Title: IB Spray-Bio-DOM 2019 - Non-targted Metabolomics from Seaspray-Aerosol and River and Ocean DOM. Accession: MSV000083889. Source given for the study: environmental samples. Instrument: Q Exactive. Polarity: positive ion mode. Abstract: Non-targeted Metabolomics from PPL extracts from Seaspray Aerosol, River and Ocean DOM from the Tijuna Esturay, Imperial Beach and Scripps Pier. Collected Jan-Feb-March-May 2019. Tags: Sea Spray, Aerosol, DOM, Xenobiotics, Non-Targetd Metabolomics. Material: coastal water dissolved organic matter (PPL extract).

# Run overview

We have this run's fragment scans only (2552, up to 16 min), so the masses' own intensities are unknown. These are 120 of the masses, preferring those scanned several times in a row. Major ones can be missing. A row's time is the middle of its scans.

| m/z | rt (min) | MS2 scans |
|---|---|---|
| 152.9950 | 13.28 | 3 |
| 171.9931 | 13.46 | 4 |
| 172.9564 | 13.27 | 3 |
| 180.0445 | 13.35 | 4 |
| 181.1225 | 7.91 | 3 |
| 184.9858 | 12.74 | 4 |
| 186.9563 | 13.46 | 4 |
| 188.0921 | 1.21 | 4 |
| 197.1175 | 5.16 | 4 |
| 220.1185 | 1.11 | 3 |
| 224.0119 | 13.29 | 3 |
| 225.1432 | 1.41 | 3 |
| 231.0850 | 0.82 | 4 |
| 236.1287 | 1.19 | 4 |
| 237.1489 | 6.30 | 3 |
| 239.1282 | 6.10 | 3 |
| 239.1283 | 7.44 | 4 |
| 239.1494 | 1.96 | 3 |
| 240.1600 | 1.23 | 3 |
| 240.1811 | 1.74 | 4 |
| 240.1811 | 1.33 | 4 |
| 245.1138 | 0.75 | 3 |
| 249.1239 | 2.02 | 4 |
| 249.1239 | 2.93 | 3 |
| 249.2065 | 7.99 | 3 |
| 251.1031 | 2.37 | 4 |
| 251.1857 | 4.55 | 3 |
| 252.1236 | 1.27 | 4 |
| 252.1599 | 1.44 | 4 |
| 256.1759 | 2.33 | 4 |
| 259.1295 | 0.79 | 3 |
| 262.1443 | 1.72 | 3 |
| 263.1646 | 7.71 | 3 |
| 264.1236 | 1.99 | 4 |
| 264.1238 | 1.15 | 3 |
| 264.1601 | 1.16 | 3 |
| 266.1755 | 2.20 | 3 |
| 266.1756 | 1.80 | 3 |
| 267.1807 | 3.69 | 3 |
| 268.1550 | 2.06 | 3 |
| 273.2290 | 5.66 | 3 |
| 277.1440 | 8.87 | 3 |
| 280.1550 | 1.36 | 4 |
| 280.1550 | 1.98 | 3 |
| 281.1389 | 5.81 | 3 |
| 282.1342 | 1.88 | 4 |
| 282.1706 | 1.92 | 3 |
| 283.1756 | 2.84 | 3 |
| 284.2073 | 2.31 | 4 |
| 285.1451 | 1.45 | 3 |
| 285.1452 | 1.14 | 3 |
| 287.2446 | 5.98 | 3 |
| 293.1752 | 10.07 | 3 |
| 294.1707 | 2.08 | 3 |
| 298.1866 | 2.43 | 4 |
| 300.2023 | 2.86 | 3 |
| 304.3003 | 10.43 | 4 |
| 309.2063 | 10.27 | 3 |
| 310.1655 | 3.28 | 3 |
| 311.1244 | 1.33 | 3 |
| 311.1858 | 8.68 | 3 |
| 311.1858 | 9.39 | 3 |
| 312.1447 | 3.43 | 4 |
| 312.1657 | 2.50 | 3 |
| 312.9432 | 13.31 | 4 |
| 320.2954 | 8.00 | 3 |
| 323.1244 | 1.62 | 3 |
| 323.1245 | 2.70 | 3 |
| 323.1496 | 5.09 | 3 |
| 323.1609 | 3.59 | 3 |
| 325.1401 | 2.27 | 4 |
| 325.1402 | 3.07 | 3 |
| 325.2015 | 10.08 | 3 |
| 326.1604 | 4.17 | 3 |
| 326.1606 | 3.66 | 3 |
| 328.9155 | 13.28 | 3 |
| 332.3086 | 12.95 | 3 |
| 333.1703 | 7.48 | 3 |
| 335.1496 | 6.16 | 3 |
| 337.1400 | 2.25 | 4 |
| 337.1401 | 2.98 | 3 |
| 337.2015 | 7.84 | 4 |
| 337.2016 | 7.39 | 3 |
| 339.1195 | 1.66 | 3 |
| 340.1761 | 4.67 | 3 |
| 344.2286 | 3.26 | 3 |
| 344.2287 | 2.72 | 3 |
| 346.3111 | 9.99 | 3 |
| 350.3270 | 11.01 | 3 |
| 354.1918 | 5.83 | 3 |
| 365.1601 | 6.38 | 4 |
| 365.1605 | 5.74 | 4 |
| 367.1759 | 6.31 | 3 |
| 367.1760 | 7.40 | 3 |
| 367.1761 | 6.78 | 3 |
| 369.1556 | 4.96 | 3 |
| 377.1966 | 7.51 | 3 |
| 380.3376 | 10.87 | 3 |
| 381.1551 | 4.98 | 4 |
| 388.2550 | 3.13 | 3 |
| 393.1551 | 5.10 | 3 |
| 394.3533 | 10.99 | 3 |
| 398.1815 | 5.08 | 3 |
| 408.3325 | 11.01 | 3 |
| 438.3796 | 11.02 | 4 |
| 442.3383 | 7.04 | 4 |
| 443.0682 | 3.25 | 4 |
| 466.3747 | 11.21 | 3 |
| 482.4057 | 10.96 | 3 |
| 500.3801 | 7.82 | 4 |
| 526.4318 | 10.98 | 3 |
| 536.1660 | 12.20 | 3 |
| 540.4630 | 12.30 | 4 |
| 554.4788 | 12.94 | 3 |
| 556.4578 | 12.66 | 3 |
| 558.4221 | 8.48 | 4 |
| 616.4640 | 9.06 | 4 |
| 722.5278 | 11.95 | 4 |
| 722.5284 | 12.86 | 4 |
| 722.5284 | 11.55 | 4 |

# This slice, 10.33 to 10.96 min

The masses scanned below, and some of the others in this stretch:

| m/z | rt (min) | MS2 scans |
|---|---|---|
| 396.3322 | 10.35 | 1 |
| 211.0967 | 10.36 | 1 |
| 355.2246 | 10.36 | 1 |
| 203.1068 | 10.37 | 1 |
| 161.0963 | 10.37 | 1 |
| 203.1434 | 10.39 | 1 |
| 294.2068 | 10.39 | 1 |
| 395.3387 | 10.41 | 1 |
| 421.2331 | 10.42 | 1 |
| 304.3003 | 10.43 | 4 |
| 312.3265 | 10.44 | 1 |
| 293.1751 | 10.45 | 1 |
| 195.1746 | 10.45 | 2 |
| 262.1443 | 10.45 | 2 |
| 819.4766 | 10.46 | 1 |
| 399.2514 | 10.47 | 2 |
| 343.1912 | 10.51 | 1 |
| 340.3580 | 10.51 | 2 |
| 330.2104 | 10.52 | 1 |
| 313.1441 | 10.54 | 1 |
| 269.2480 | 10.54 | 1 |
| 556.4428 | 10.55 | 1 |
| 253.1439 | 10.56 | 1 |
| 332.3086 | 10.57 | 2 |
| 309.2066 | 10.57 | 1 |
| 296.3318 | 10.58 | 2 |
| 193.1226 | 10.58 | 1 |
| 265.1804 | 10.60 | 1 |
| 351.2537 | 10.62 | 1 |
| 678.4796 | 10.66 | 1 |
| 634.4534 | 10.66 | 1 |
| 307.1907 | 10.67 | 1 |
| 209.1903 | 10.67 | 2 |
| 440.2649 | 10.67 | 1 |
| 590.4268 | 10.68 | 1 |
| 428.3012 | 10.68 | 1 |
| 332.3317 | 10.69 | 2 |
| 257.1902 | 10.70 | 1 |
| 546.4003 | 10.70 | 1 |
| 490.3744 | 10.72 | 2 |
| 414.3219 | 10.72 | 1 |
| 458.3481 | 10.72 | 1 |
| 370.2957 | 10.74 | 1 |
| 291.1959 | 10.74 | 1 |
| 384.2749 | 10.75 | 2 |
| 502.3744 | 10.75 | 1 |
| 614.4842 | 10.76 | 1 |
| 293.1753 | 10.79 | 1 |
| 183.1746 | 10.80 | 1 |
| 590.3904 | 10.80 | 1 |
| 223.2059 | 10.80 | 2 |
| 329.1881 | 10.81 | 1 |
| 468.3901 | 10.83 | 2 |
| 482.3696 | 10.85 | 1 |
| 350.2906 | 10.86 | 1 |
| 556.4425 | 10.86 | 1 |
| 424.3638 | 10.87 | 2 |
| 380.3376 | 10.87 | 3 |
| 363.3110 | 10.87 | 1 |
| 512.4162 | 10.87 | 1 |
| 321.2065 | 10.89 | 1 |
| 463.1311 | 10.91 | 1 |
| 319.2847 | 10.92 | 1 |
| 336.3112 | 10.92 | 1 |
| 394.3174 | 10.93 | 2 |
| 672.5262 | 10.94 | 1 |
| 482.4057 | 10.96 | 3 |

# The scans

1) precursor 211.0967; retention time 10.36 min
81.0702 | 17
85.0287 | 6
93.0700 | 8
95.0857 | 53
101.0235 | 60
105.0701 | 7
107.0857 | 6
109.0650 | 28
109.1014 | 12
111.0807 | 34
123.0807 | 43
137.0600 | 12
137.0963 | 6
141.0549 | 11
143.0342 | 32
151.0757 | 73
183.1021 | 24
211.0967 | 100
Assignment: Ion formula C11H15O4+; adduct and structure open. Estimated probability 1.00.
Peaks: 81.0702: C6H9+; 85.0287: C4H5O2+; 93.0700: C7H9+; 95.0857: C7H11+; 101.0235: C4H5O3+; 105.0701: C8H9+; 107.0857: C8H11+; 109.0650: C7H9O+; 109.1014: C8H13+; 111.0807: C7H11O+; 123.0807: C8H11O+ (C3H4O3 lost); 137.0600: C8H9O2+ (C3H6O2 lost); 137.0963: C9H13O+ (C2H2O3 lost); 141.0549: C7H9O3+ (C4H6O lost); 143.0342: C6H7O4+ (C5H8 lost); 151.0757: C9H11O2+ (C2H4O2 lost); 183.1021: C10H15O3+ (CO lost); 211.0967: C11H15O4+ (precursor)

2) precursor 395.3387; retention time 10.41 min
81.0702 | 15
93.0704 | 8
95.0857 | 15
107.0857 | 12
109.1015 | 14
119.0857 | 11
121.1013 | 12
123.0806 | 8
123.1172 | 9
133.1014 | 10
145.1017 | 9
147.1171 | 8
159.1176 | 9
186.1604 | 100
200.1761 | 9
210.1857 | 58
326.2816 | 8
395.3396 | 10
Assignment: By mass alone: 159.1176 C12H15+, 147.1171 C11H15+, 145.1017 C11H13+, 133.1014 C10H13+, 123.1172 C9H15+, 123.0806 C8H11O+, 121.1013 C9H13+, 119.0857 C9H11+, 109.1015 C8H13+, 107.0857 C8H11+, 95.0857 C7H11+, 93.0704 C7H9+, 81.0702 C6H9+. Ranked ion formulas (unconfirmed): C22H43N4O2+, score 0.50. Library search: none.

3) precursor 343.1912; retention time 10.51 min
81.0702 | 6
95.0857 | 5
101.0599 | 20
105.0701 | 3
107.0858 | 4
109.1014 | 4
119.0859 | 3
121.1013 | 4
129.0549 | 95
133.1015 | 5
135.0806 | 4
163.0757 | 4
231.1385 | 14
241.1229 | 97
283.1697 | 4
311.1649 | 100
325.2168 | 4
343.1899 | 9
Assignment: Ion formula C21H27O4+; adduct and structure open. Estimated probability 1.00.
Peaks: 81.0702: C6H9+; 95.0857: C7H11+; 101.0599: C5H9O2+; 107.0858: C8H11+; 109.1014: C8H13+; 129.0549: C6H9O3+; 133.1015: C10H13+; 163.0757: C10H11O2+; 231.1385: C15H19O2+; 241.1229: C16H17O2+; 283.1697: C19H23O2+ (C2H4O2 lost); 311.1649: C20H23O3+ (CH4O lost); 343.1899: C21H27O4+ (precursor)

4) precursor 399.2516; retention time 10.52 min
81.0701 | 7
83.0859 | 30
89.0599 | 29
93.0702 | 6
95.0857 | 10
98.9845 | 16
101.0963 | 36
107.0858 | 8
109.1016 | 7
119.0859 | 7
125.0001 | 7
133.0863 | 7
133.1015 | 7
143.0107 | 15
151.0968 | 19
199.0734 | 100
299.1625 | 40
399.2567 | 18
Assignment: Tentatively Tri(butoxyethyl)phosphate, CCCCOCCOP(=O)(OCCOCCCC)OCCOCCCC (C18H39O7P, [M+H]+). Estimated probability 0.62. Class: Organic phosphoric acids and derivatives.
Structure candidates for C18H39O7P [M+H]+, most likely first: Tri(butoxyethyl)phosphate, CCCCOCCOP(=O)(OCCOCCCC)OCCOCCCC (0.66); tris[1-(2-methylpropoxy)ethyl] phosphate, CC(C)COC(C)OP(=O)(OC(C)OCC(C)C)OC(C)OCC(C)C (0.12); none of these (0.22)
Peaks: 81.0701: C6H9+; 83.0859: C6H11+; 89.0599: C4H9O2+; 93.0702: C7H9+; 95.0857: C7H11+; 98.9845: H4O4P+; 101.0963: C6H13O+; 107.0858: C8H11+; 109.1016: C8H13+; 119.0859: C9H11+; 125.0001: C2H6O4P+; 133.0863: C6H13O3+; 133.1015: C10H13+; 143.0107: C2H8O5P+; 151.0968: C6H15O4+; 199.0734: C6H16O5P+; 299.1625: C12H28O6P+

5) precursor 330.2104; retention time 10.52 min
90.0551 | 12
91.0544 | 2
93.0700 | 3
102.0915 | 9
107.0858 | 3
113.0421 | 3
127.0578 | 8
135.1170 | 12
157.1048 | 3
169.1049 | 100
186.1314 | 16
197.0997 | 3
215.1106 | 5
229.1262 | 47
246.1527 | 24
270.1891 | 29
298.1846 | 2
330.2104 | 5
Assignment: Ion C17H32NO3S+, likely [M+H]+ of C17H31NO3S; structure open. Estimated probability 0.92. Class: Carboxylic acids and derivatives.
Peaks: 90.0551: C3H8NO2+; 102.0915: C5H12NO+; 127.0578: C7H11S+; 135.1170: C10H15+; 169.1049: C10H17S+; 186.1314: C10H20NS+; 215.1106: C11H19O2S+; 229.1262: C12H21O2S+; 246.1527: C12H24NO2S+ (C5H8O lost); 270.1891: C15H28NOS+ (C2H4O2 lost); 330.2104: C17H32NO3S+ (precursor)

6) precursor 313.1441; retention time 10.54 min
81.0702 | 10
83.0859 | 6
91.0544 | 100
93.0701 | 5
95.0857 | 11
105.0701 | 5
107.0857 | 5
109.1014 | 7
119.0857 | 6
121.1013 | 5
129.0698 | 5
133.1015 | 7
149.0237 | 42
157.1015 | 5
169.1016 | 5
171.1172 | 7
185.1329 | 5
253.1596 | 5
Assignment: Ion C19H21O4+, likely [M+H]+ of C19H20O4; structure open. Estimated probability 1.00. Class: Benzene and substituted derivatives.
Structure candidates for C19H20O4 [M+H]+, most likely first: Benzyl butyl phthalate, CCCCOC(=O)c1ccccc1C(=O)OCc1ccccc1 (0.30); Neopentyl glycol dibenzoate, CC(C)(COC(=O)c1ccccc1)COC(=O)c1ccccc1 (0.07); none of these (0.63)
Peaks: 81.0702: C6H9+; 83.0859: C6H11+; 91.0544: C7H7+; 93.0701: C7H9+; 95.0857: C7H11+; 105.0701: C8H9+; 107.0857: C8H11+; 109.1014: C8H13+; 119.0857: C9H11+; 121.1013: C9H13+; 129.0698: C10H9+; 133.1015: C10H13+; 149.0237: C8H5O3+; 157.1015: C12H13+; 169.1016: C13H13+; 171.1172: C13H15+; 185.1329: C14H17+

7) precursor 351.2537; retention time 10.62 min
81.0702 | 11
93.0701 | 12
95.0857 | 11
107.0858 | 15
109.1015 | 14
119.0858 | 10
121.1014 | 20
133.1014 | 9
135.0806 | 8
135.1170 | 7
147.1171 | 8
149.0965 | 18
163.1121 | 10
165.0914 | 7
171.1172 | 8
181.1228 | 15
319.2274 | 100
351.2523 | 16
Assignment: Ion C21H35O4+, likely [M+H]+ of C21H34O4; structure open. Estimated probability 0.73.
Peaks: 81.0702: C6H9+; 93.0701: C7H9+; 95.0857: C7H11+; 107.0858: C8H11+; 109.1015: C8H13+; 119.0858: C9H11+; 121.1014: C9H13+; 133.1014: C10H13+; 135.0806: C9H11O+; 135.1170: C10H15+; 147.1171: C11H15+; 149.0965: C10H13O+; 163.1121: C11H15O+; 165.0914: C10H13O2+; 171.1172: C13H15+; 181.1228: C11H17O2+; 319.2274: C20H31O3+ (CH4O lost); 351.2523: C21H35O4+ (precursor)

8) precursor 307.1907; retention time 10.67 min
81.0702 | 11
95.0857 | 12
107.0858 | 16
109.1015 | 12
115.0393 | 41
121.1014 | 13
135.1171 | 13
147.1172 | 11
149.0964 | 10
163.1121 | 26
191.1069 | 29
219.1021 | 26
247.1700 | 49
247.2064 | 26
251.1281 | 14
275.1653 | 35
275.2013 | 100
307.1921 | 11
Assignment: Ion formula C18H27O4+; adduct and structure open. Estimated probability 1.00.
Peaks: 81.0702: C6H9+; 95.0857: C7H11+; 107.0858: C8H11+; 109.1015: C8H13+; 115.0393: C5H7O3+; 121.1014: C9H13+; 135.1171: C10H15+; 147.1172: C11H15+; 149.0964: C10H13O+; 163.1121: C11H15O+; 191.1069: C12H15O2+; 219.1021: C13H15O3+ (C5H12O lost); 247.1700: C16H23O2+ (C2H4O2 lost); 251.1281: C14H19O4+ (C4H8 lost); 275.1653: C17H23O3+ (CH4O lost); 307.1921: C18H27O4+ (precursor)

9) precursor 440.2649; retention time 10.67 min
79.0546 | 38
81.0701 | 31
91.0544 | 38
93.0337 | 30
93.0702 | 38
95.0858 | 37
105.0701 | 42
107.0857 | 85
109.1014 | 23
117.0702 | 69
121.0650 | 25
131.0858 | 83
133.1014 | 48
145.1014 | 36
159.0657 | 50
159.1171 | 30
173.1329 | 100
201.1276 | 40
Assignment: Ion C23H38NO7+, likely [M+NH4]+ of C23H34O7; structure open. Estimated probability 0.99.
Peaks: 79.0546: C6H7+; 81.0701: C6H9+; 91.0544: C7H7+; 93.0337: C6H5O+; 93.0702: C7H9+; 95.0858: C7H11+; 105.0701: C8H9+; 107.0857: C8H11+; 109.1014: C8H13+; 117.0702: C9H9+; 121.0650: C8H9O+; 131.0858: C10H11+; 133.1014: C10H13+; 145.1014: C11H13+; 159.0657: C7H11O4+; 159.1171: C12H15+; 173.1329: C13H17+; 201.1276: C14H17O+

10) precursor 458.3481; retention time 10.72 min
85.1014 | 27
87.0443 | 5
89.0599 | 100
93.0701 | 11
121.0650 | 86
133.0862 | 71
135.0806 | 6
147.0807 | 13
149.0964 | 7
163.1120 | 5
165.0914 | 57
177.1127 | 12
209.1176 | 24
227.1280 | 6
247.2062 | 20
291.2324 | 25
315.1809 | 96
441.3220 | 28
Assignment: Ion C25H48NO6+, likely [M+NH4]+ of C25H44O6; structure open. Estimated probability 1.00. Class: Benzene and substituted derivatives.
Structure candidates for C25H44O6 [M+NH4]+, most likely first: CCCCCCC(C)(C)c1ccc(OCCOCCOCCOCCOCCO)cc1 (0.28); CCCCCCCCCc1ccc(OCCOCCOCCOCCOCCO)cc1 (0.14); none of these (0.58)
Peaks: 85.1014: C6H13+; 87.0443: C4H7O2+; 93.0701: C7H9+; 121.0650: C8H9O+; 135.0806: C9H11O+; 147.0807: C10H11O+; 149.0964: C10H13O+; 163.1120: C11H15O+; 165.0914: C10H13O2+; 209.1176: C12H17O3+; 227.1280: C12H19O4+; 247.2062: C17H27O+; 315.1809: C16H27O6+; 441.3220: C25H45O6+ (NH3 lost)

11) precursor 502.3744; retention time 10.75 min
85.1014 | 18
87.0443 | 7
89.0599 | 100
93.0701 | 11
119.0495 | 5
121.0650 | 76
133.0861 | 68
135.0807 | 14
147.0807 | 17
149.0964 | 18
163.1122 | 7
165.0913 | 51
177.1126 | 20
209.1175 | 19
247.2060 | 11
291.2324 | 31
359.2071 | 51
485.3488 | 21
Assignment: Ion formula C27H52NO7+; adduct and structure open. Estimated probability 1.00. Class: Benzene and substituted derivatives.
Peaks: 85.1014: C6H13+; 87.0443: C4H7O2+; 93.0701: C7H9+; 119.0495: C8H7O+; 121.0650: C8H9O+; 135.0807: C9H11O+; 147.0807: C10H11O+; 149.0964: C10H13O+; 163.1122: C11H15O+; 165.0913: C10H13O2+; 209.1175: C12H17O3+; 247.2060: C17H27O+; 359.2071: C18H31O7+; 485.3488: C27H49O7+ (NH3 lost)

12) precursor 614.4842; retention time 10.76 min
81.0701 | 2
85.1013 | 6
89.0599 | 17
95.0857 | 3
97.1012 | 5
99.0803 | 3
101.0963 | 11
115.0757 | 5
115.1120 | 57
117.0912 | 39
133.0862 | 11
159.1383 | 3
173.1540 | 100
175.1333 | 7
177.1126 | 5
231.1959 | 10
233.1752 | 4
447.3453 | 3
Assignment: Ion C31H68NO10+, likely [M+NH4]+ of C31H64O10; structure open. Estimated probability 0.97. Class: Organooxygen compounds.
Structure candidates for C31H64O10 [M+NH4]+, most likely first: CCCCOCC(C)OCC(C)OCC(C)OCC(C)OCC(C)OCC(C)OCC(C)OCC(C)OCC(C)O (0.43); CCCCOC(C)COC(C)COC(C)COC(C)COC(C)COC(C)COC(C)COC(C)COC(C)CO (0.14); none of these (0.43)
Peaks: 85.1013: C6H13+; 89.0599: C4H9O2+; 97.1012: C7H13+; 101.0963: C6H13O+; 115.0757: C6H11O2+; 115.1120: C7H15O+; 117.0912: C6H13O2+; 133.0862: C6H13O3+; 173.1540: C10H21O2+; 175.1333: C9H19O3+; 177.1126: C8H17O4+; 231.1959: C13H27O3+

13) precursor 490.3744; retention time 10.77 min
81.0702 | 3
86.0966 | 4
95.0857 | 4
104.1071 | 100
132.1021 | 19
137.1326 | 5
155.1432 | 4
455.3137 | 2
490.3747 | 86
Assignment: [M+H]+ of C26H51NO7; probably LDGCC 16:0, CCCCCCCCCCCCCCCC(=O)OCC(O)COC(OCC[N+](C)(C)C)C(=O)[O-] or a near isomer. Estimated probability 0.82.
Peaks: 104.1071: C5H14NO+; 132.1021: C6H14NO2+; 137.1326: C10H17+; 155.1432: C10H19O+; 490.3747: C26H52NO7+ (precursor)

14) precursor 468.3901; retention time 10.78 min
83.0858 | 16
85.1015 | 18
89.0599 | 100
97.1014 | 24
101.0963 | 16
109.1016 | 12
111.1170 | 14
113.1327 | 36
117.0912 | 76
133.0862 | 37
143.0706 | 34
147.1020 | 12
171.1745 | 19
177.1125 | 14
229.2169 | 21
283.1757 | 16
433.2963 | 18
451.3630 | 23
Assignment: Ion C24H54NO7+, likely [M+NH4]+ of C24H50O7; structure open. Estimated probability 0.93. Class: Organooxygen compounds.
Structure candidates for C24H50O7 [M+NH4]+, most likely first: CCCCCCCCOCC(C)OCC(C)OCC(C)OCC(C)OCCOCCO (in silico) (0.12); Hexaethylene glycol monododecyl ether, CCCCCCCCCCCCOCCOCCOCCOCCOCCOCCO (0.04); none of these (0.84)
Peaks: 83.0858: C6H11+; 85.1015: C6H13+; 97.1014: C7H13+; 101.0963: C6H13O+; 109.1016: C8H13+; 111.1170: C8H15+; 113.1327: C8H17+; 117.0912: C6H13O2+; 143.0706: C7H11O3+; 147.1020: C7H15O3+; 171.1745: C11H23O+; 229.2169: C14H29O2+; 283.1757: C12H27O7+; 451.3630: C24H51O7+ (NH3 lost)

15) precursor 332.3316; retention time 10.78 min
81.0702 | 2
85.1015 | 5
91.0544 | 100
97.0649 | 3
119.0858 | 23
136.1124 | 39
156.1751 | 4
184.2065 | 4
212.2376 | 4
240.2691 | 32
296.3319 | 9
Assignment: Ranked ion formulas (unconfirmed): C23H42N+, score 0.87. Under C23H42N+: assigned ions: 240.2691 C16H34N+, 136.1124 C9H14N+, 119.0858 C9H11+, 91.0544 C7H7+, 85.1015 C6H13+. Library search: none.

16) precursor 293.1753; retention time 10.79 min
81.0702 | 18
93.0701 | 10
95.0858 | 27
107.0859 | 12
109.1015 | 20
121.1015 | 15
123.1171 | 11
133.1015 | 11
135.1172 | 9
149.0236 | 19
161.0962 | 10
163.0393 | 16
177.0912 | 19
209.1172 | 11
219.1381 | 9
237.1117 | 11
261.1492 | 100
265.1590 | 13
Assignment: Ion C17H25O4+, likely [M+H]+ of C17H24O4; structure open. Estimated probability 0.83.
Peaks: 81.0702: C6H9+; 93.0701: C7H9+; 95.0858: C7H11+; 107.0859: C8H11+; 109.1015: C8H13+; 121.1015: C9H13+; 123.1171: C9H15+; 133.1015: C10H13+; 135.1172: C10H15+; 149.0236: C8H5O3+; 161.0962: C11H13O+; 163.0393: C9H7O3+; 177.0912: C11H13O2+; 209.1172: C12H17O3+ (C5H8O lost); 219.1381: C14H19O2+ (C3H6O2 lost); 237.1117: C13H17O4+ (C4H8 lost); 261.1492: C16H21O3+ (CH4O lost)

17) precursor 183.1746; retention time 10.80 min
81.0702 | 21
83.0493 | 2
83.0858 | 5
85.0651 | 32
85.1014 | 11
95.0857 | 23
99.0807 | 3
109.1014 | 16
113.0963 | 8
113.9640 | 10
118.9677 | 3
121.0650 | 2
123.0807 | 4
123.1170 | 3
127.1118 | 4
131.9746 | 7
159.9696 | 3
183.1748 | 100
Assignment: Ion C12H23O+, likely [M+H]+ of C12H22O; structure open. Estimated probability 0.86.
Structure candidates for C12H22O [M+H]+, most likely first: 2-methylundec-2-en-4-one, CCCCCCCC(=O)C=C(C)C (0.18); 3-methylundec-2-en-4-one, CC=C(C)C(=O)CCCCCCC (0.04); none of these (0.78)
Peaks: 81.0702: C6H9+; 83.0493: C5H7O+; 83.0858: C6H11+; 85.0651: C5H9O+ (C7H14 lost); 85.1014: C6H13+ (C6H10O lost); 95.0857: C7H11+ (C5H12O lost); 99.0807: C6H11O+ (C6H12 lost); 109.1014: C8H13+ (C4H10O lost); 113.0963: C7H13O+ (C5H10 lost); 123.1170: C9H15+ (C3H8O lost); 127.1118: C8H15O+ (C4H8 lost); 183.1748: C12H23O+ (precursor)

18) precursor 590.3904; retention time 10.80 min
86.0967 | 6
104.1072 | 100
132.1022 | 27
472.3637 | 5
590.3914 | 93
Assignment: By mass alone: 132.1022 C6H14NO2+, 104.1072 C5H14NO+, 86.0967 C5H12N+. Often a marker: 104.1072 (choline); isomers are possible. Ranked ion formulas (unconfirmed): C30H56NO10+, score 0.83. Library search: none.

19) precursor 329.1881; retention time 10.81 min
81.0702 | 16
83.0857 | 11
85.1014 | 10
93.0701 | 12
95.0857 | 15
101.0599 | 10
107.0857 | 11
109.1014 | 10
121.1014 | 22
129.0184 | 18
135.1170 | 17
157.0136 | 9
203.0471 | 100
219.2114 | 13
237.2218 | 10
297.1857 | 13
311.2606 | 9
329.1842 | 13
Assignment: Ion C17H30O4P+, likely [M+H]+ of C17H29O4P; structure open. This scan alone may not settle the call. Estimated probability 0.89.
Peaks: 81.0702: C6H9+; 83.0857: C6H11+; 85.1014: C6H13+; 93.0701: C7H9+; 95.0857: C7H11+; 107.0857: C8H11+; 109.1014: C8H13+; 121.1014: C9H13+; 135.1170: C10H15+; 203.0471: C8H12O4P+; 219.2114: C16H27+; 237.2218: C16H29O+ (CHO3P lost)

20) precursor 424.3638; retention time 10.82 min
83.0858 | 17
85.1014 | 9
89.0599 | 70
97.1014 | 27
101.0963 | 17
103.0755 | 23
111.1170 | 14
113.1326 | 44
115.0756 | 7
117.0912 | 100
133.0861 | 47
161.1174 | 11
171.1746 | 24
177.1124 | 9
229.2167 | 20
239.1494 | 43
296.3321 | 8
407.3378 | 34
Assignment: [M+NH4]+ of C22H46O6; probably Laureth-5, CCCCCCCCCCCCOCCOCCOCCOCCOCCO or a near isomer. Estimated probability 0.80. Class: Organooxygen compounds.
Structure candidates for C22H46O6 [M+NH4]+, most likely first: Laureth-5, CCCCCCCCCCCCOCCOCCOCCOCCOCCO (0.25); none of these (0.75)
Peaks: 83.0858: C6H11+; 85.1014: C6H13+; 97.1014: C7H13+; 101.0963: C6H13O+; 103.0755: C5H11O2+; 111.1170: C8H15+; 113.1326: C8H17+; 115.0756: C6H11O2+; 117.0912: C6H13O2+; 161.1174: C8H17O3+; 171.1746: C11H23O+; 229.2167: C14H29O2+; 239.1494: C10H23O6+; 296.3321: C20H42N+; 407.3378: C22H47O6+ (NH3 lost)

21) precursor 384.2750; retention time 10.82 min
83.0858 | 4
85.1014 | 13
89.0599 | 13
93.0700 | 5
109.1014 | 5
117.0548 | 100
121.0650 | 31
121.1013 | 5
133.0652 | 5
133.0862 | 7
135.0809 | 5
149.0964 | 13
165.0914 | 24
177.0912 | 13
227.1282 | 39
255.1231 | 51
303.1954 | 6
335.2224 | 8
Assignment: Ion formula C21H38NO5+; adduct and structure open. Estimated probability 1.00. Class: Benzene and substituted derivatives.
Peaks: 83.0858: C6H11+; 85.1014: C6H13+; 93.0700: C7H9+; 109.1014: C8H13+; 117.0548: C5H9O3+; 121.0650: C8H9O+; 121.1013: C9H13+; 133.0652: C9H9O+; 135.0809: C9H11O+; 149.0964: C10H13O+; 165.0914: C10H13O2+; 177.0912: C11H13O2+; 227.1282: C12H19O4+; 255.1231: C13H19O5+; 303.1954: C19H27O3+; 335.2224: C20H31O4+

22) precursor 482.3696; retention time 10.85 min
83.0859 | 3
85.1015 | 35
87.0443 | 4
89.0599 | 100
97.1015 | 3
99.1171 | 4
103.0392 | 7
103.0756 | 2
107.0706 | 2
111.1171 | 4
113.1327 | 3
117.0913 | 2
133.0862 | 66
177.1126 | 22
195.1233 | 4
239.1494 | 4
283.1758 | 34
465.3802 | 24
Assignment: Ion C24H52NO8+, likely [M+NH4]+ of C24H48O8; structure open. Estimated probability 0.82.
Structure candidates for C24H48O8 [M+NH4]+, most likely first: 3,6,9,12,15,18-Hexaoxatriacontanoic acid, CCCCCCCCCCCCOCCOCCOCCOCCOCCOCC(=O)O (0.24); none of these (0.76)
Peaks: 85.1015: C6H13+; 87.0443: C4H7O2+; 89.0599: C4H9O2+; 99.1171: C7H15+; 103.0392: C4H7O3+; 111.1171: C8H15+; 133.0862: C6H13O3+; 177.1126: C8H17O4+; 283.1758: C12H27O7+

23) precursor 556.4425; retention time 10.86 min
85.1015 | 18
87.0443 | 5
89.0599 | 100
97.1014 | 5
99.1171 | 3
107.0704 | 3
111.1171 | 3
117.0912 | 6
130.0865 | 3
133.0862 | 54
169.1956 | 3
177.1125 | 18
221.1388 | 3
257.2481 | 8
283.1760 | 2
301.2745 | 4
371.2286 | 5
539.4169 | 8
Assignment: [M+NH4]+ of C28H58O9; a weak lead is Octaethylene glycol monododecyl ether, CCCCCCCCCCCCOCCOCCOCCOCCOCCOCCOCCOCCO or something close to it. Estimated probability 0.58. Class: Organooxygen compounds.
Peaks: 85.1015: C6H13+; 87.0443: C4H7O2+; 89.0599: C4H9O2+; 97.1014: C7H13+; 117.0912: C6H13O2+; 133.0862: C6H13O3+; 177.1125: C8H17O4+; 257.2481: C16H33O2+; 301.2745: C18H37O3+; 371.2286: C16H35O9+; 539.4169: C28H59O9+ (NH3 lost)

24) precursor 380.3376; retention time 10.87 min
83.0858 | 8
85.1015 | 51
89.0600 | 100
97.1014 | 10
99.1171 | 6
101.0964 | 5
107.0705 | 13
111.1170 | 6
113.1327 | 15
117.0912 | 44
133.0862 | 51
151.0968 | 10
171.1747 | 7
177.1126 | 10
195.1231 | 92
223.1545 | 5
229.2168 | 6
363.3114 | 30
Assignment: [M+NH4]+ of C20H42O5; probably 3,6,9,12-Tetraoxatetracosan-1-ol, CCCCCCCCCCCCOCCOCCOCCOCCO or a near isomer. Estimated probability 0.80. Class: Organooxygen compounds.
Peaks: 83.0858: C6H11+; 85.1015: C6H13+; 97.1014: C7H13+; 99.1171: C7H15+; 101.0964: C6H13O+; 107.0705: C4H11O3+; 111.1170: C8H15+; 113.1327: C8H17+; 117.0912: C6H13O2+; 151.0968: C6H15O4+; 171.1747: C11H23O+; 195.1231: C8H19O5+; 223.1545: C10H23O5+; 363.3114: C20H43O5+ (NH3 lost)

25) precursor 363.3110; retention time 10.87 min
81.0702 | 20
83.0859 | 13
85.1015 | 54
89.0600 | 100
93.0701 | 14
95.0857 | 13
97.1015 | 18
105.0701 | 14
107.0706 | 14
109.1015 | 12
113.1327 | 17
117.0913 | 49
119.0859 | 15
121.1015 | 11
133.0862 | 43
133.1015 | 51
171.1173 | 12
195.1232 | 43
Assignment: Appears at about the same time as scan 24, and together they fit one molecule, C20H42O5, as [M+NH4]+ there and [M+H]+ here. [M+H]+ of C20H42O5; a weak lead is 3,6,9,12-Tetraoxatetracosan-1-ol, CCCCCCCCCCCCOCCOCCOCCOCCO or something close to it. Estimated probability 0.55. Class: Organooxygen compounds.
Structure candidates for C20H42O5 [M+H]+, most likely first: 3,6,9,12-Tetraoxatetracosan-1-ol, CCCCCCCCCCCCOCCOCCOCCOCCO (0.28); 2-[2-[2-[2-(3-methylundecoxy)ethoxy]ethoxy]ethoxy]ethanol, CCCCCCCCC(C)CCOCCOCCOCCOCCO (0.03); none of these (0.69)
Peaks: 81.0702: C6H9+; 83.0859: C6H11+; 85.1015: C6H13+; 93.0701: C7H9+; 95.0857: C7H11+; 97.1015: C7H13+; 105.0701: C8H9+; 107.0706: C4H11O3+; 109.1015: C8H13+; 113.1327: C8H17+; 117.0913: C6H13O2+; 119.0859: C9H11+; 121.1015: C9H13+; 133.1015: C10H13+; 195.1232: C8H19O5+

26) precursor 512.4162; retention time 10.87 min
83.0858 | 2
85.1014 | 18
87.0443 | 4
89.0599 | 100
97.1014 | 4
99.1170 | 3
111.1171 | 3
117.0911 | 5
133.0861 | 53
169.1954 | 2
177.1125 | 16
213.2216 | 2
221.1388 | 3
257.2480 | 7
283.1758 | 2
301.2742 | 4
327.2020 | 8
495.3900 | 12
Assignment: [M+NH4]+ of C26H54O8; probably Dodecylheptaglycol, CCCCCCCCCCCCOCCOCCOCCOCCOCCOCCOCCO or a near isomer. Estimated probability 0.70. Class: Organooxygen compounds.
Peaks: 85.1014: C6H13+; 89.0599: C4H9O2+; 117.0911: C6H13O2+; 133.0861: C6H13O3+; 177.1125: C8H17O4+; 257.2480: C16H33O2+; 327.2020: C14H31O8+; 495.3900: C26H55O8+ (NH3 lost)

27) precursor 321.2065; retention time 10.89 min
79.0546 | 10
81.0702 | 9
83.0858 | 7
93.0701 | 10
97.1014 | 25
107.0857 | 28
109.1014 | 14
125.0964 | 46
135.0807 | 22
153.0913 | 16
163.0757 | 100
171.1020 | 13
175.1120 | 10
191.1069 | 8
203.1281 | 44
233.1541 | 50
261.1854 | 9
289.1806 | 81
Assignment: Ion C19H29O4+, likely [M+H]+ of C19H28O4; structure open. Estimated probability 0.98.
Peaks: 79.0546: C6H7+; 81.0702: C6H9+; 83.0858: C6H11+; 93.0701: C7H9+; 97.1014: C7H13+; 107.0857: C8H11+; 109.1014: C8H13+; 125.0964: C8H13O+; 135.0807: C9H11O+; 153.0913: C9H13O2+; 163.0757: C10H11O2+; 171.1020: C9H15O3+; 175.1120: C12H15O+; 191.1069: C12H15O2+; 203.1281: C10H19O4+; 233.1541: C15H21O2+ (C4H8O2 lost); 261.1854: C17H25O2+ (C2H4O2 lost); 289.1806: C18H25O3+ (CH4O lost)

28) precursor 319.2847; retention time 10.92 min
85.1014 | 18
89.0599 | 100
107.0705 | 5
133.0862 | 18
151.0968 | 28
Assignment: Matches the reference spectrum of Triethylene Glycol Monododecyl Ether. Formula C18H38O4, ion [M+H]+, structure CCCCCCCCCCCCOCCOCCOCCO. Chain, branch and double-bond positions are not determined.
Peaks: 85.1014: C6H13+; 107.0705: C4H11O3+; 151.0968: C6H15O4+

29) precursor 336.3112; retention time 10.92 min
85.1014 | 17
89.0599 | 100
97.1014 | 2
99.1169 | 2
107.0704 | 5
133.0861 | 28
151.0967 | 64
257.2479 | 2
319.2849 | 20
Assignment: Appears at about the same time as scan 28, and together they fit one molecule, C18H38O4, as [M+H]+ there and [M+NH4]+ here. [M+NH4]+ of C18H38O4; probably Triethylene Glycol Monododecyl Ether, CCCCCCCCCCCCOCCOCCOCCO or a near isomer. Estimated probability 0.72. Class: Organooxygen compounds.
Peaks: 85.1014: C6H13+; 107.0704: C4H11O3+; 151.0967: C6H15O4+; 319.2849: C18H39O4+ (NH3 lost)

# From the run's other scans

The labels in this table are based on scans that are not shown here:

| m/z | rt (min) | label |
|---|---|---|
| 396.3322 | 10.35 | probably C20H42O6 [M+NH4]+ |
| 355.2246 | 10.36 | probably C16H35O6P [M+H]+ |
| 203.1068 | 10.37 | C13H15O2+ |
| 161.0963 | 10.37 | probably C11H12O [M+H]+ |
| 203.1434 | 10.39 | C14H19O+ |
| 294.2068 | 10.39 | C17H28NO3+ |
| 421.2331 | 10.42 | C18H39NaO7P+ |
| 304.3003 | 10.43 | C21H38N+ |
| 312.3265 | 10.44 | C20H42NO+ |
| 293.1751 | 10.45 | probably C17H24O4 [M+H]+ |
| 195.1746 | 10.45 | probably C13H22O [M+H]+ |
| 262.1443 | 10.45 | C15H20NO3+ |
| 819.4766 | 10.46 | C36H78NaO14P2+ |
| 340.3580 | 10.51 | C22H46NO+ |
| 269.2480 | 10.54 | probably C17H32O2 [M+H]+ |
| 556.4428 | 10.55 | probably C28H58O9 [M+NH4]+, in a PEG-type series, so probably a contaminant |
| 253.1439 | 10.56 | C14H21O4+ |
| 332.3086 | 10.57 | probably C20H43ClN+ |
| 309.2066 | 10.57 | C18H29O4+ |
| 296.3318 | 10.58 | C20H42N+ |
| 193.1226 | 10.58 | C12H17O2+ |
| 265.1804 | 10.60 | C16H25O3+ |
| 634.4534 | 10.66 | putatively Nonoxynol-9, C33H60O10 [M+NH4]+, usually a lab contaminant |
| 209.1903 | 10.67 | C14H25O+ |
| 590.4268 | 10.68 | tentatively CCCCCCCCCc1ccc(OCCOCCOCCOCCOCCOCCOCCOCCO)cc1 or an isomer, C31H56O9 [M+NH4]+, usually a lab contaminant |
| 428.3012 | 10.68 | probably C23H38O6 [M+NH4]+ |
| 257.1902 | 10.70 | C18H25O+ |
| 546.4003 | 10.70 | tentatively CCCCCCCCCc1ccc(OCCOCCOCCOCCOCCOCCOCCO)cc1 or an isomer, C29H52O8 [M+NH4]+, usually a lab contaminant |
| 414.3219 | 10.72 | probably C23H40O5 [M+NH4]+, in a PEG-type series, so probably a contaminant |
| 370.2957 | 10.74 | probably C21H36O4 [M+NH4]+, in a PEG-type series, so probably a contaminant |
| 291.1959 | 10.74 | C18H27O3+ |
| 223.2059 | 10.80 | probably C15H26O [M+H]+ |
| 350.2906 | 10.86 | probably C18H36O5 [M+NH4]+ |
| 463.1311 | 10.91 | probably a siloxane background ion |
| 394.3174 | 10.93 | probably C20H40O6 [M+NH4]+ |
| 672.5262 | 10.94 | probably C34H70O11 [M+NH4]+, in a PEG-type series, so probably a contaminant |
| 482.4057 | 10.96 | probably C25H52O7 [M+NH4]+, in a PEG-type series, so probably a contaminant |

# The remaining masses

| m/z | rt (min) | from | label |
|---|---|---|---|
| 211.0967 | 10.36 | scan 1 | C11H15O4+ |
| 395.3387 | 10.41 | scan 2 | unassigned |
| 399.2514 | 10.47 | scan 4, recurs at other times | tentatively Tri(butoxyethyl)phosphate, C18H39O7P [M+H]+, usually a lab contaminant (perhaps background, or a peak's tail) |
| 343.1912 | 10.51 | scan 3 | C21H27O4+ |
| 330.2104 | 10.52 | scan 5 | probably C17H31NO3S [M+H]+ |
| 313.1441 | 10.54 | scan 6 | probably C19H20O4 [M+H]+ |
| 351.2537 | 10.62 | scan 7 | probably C21H34O4 [M+H]+ |
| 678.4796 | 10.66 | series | likely a PEG-type polymer or detergent, one of a series with steps of C2H4O |
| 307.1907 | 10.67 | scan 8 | C18H27O4+ |
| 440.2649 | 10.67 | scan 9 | probably C23H34O7 [M+NH4]+ |
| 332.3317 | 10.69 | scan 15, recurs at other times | unassigned (perhaps background, or a peak's tail) |
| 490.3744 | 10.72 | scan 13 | likely LDGCC 16:0 or an isomer, C26H51NO7 [M+H]+ |
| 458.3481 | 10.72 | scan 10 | probably C25H44O6 [M+NH4]+, in a PEG-type series, so probably a contaminant |
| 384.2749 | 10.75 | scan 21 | C21H38NO5+ |
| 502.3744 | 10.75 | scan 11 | C27H52NO7+, in a PEG-type series, so probably a contaminant |
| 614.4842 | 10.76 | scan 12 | probably C31H64O10 [M+NH4]+, in a PEG-type series, so probably a contaminant |
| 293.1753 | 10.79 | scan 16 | probably C17H24O4 [M+H]+ |
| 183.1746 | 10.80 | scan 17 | probably C12H22O [M+H]+ |
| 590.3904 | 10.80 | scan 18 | unassigned |
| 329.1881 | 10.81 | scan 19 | probably C17H29O4P [M+H]+ |
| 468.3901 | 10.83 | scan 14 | probably C24H50O7 [M+NH4]+, in a PEG-type series, so probably a contaminant |
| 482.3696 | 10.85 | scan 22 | probably C24H48O8 [M+NH4]+ |
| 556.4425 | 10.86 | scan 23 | tentatively Octaethylene glycol monododecyl ether or an isomer, C28H58O9 [M+NH4]+, usually a lab contaminant |
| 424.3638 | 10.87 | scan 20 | likely Laureth-5 or an isomer, C22H46O6 [M+NH4]+, usually a lab contaminant |
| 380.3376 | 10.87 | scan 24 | likely 3,6,9,12-Tetraoxatetracosan-1-ol or an isomer, C20H42O5 [M+NH4]+, usually a lab contaminant |
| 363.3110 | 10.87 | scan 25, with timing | probably [M+H]+ of the molecule that gives 380.3376 (likely 3,6,9,12-Tetraoxatetracosan-1-ol or an isomer), usually a lab contaminant |
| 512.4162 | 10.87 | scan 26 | likely Dodecylheptaglycol or an isomer, C26H54O8 [M+NH4]+, usually a lab contaminant |
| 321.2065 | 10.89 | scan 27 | probably C19H28O4 [M+H]+ |
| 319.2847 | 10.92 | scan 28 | putatively Triethylene Glycol Monododecyl Ether or an isomer, C18H38O4 [M+H]+, usually a lab contaminant |
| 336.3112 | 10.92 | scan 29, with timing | probably [M+NH4]+ of the molecule that gives 319.2847 (putatively Triethylene Glycol Monododecyl Ether or an isomer), usually a lab contaminant |

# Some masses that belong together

- At 10.87 min, 2 masses probably come from one molecule, likely 3,6,9,12-Tetraoxatetracosan-1-ol or an isomer (C20H42O5), usually a lab contaminant: 380.3376 [M+NH4]+ and 363.3110 [M+H]+.
- At 10.92 min, 2 masses probably come from one molecule, putatively Triethylene Glycol Monododecyl Ether or an isomer (C18H38O4), usually a lab contaminant: 319.2847 [M+H]+ and 336.3112 [M+NH4]+.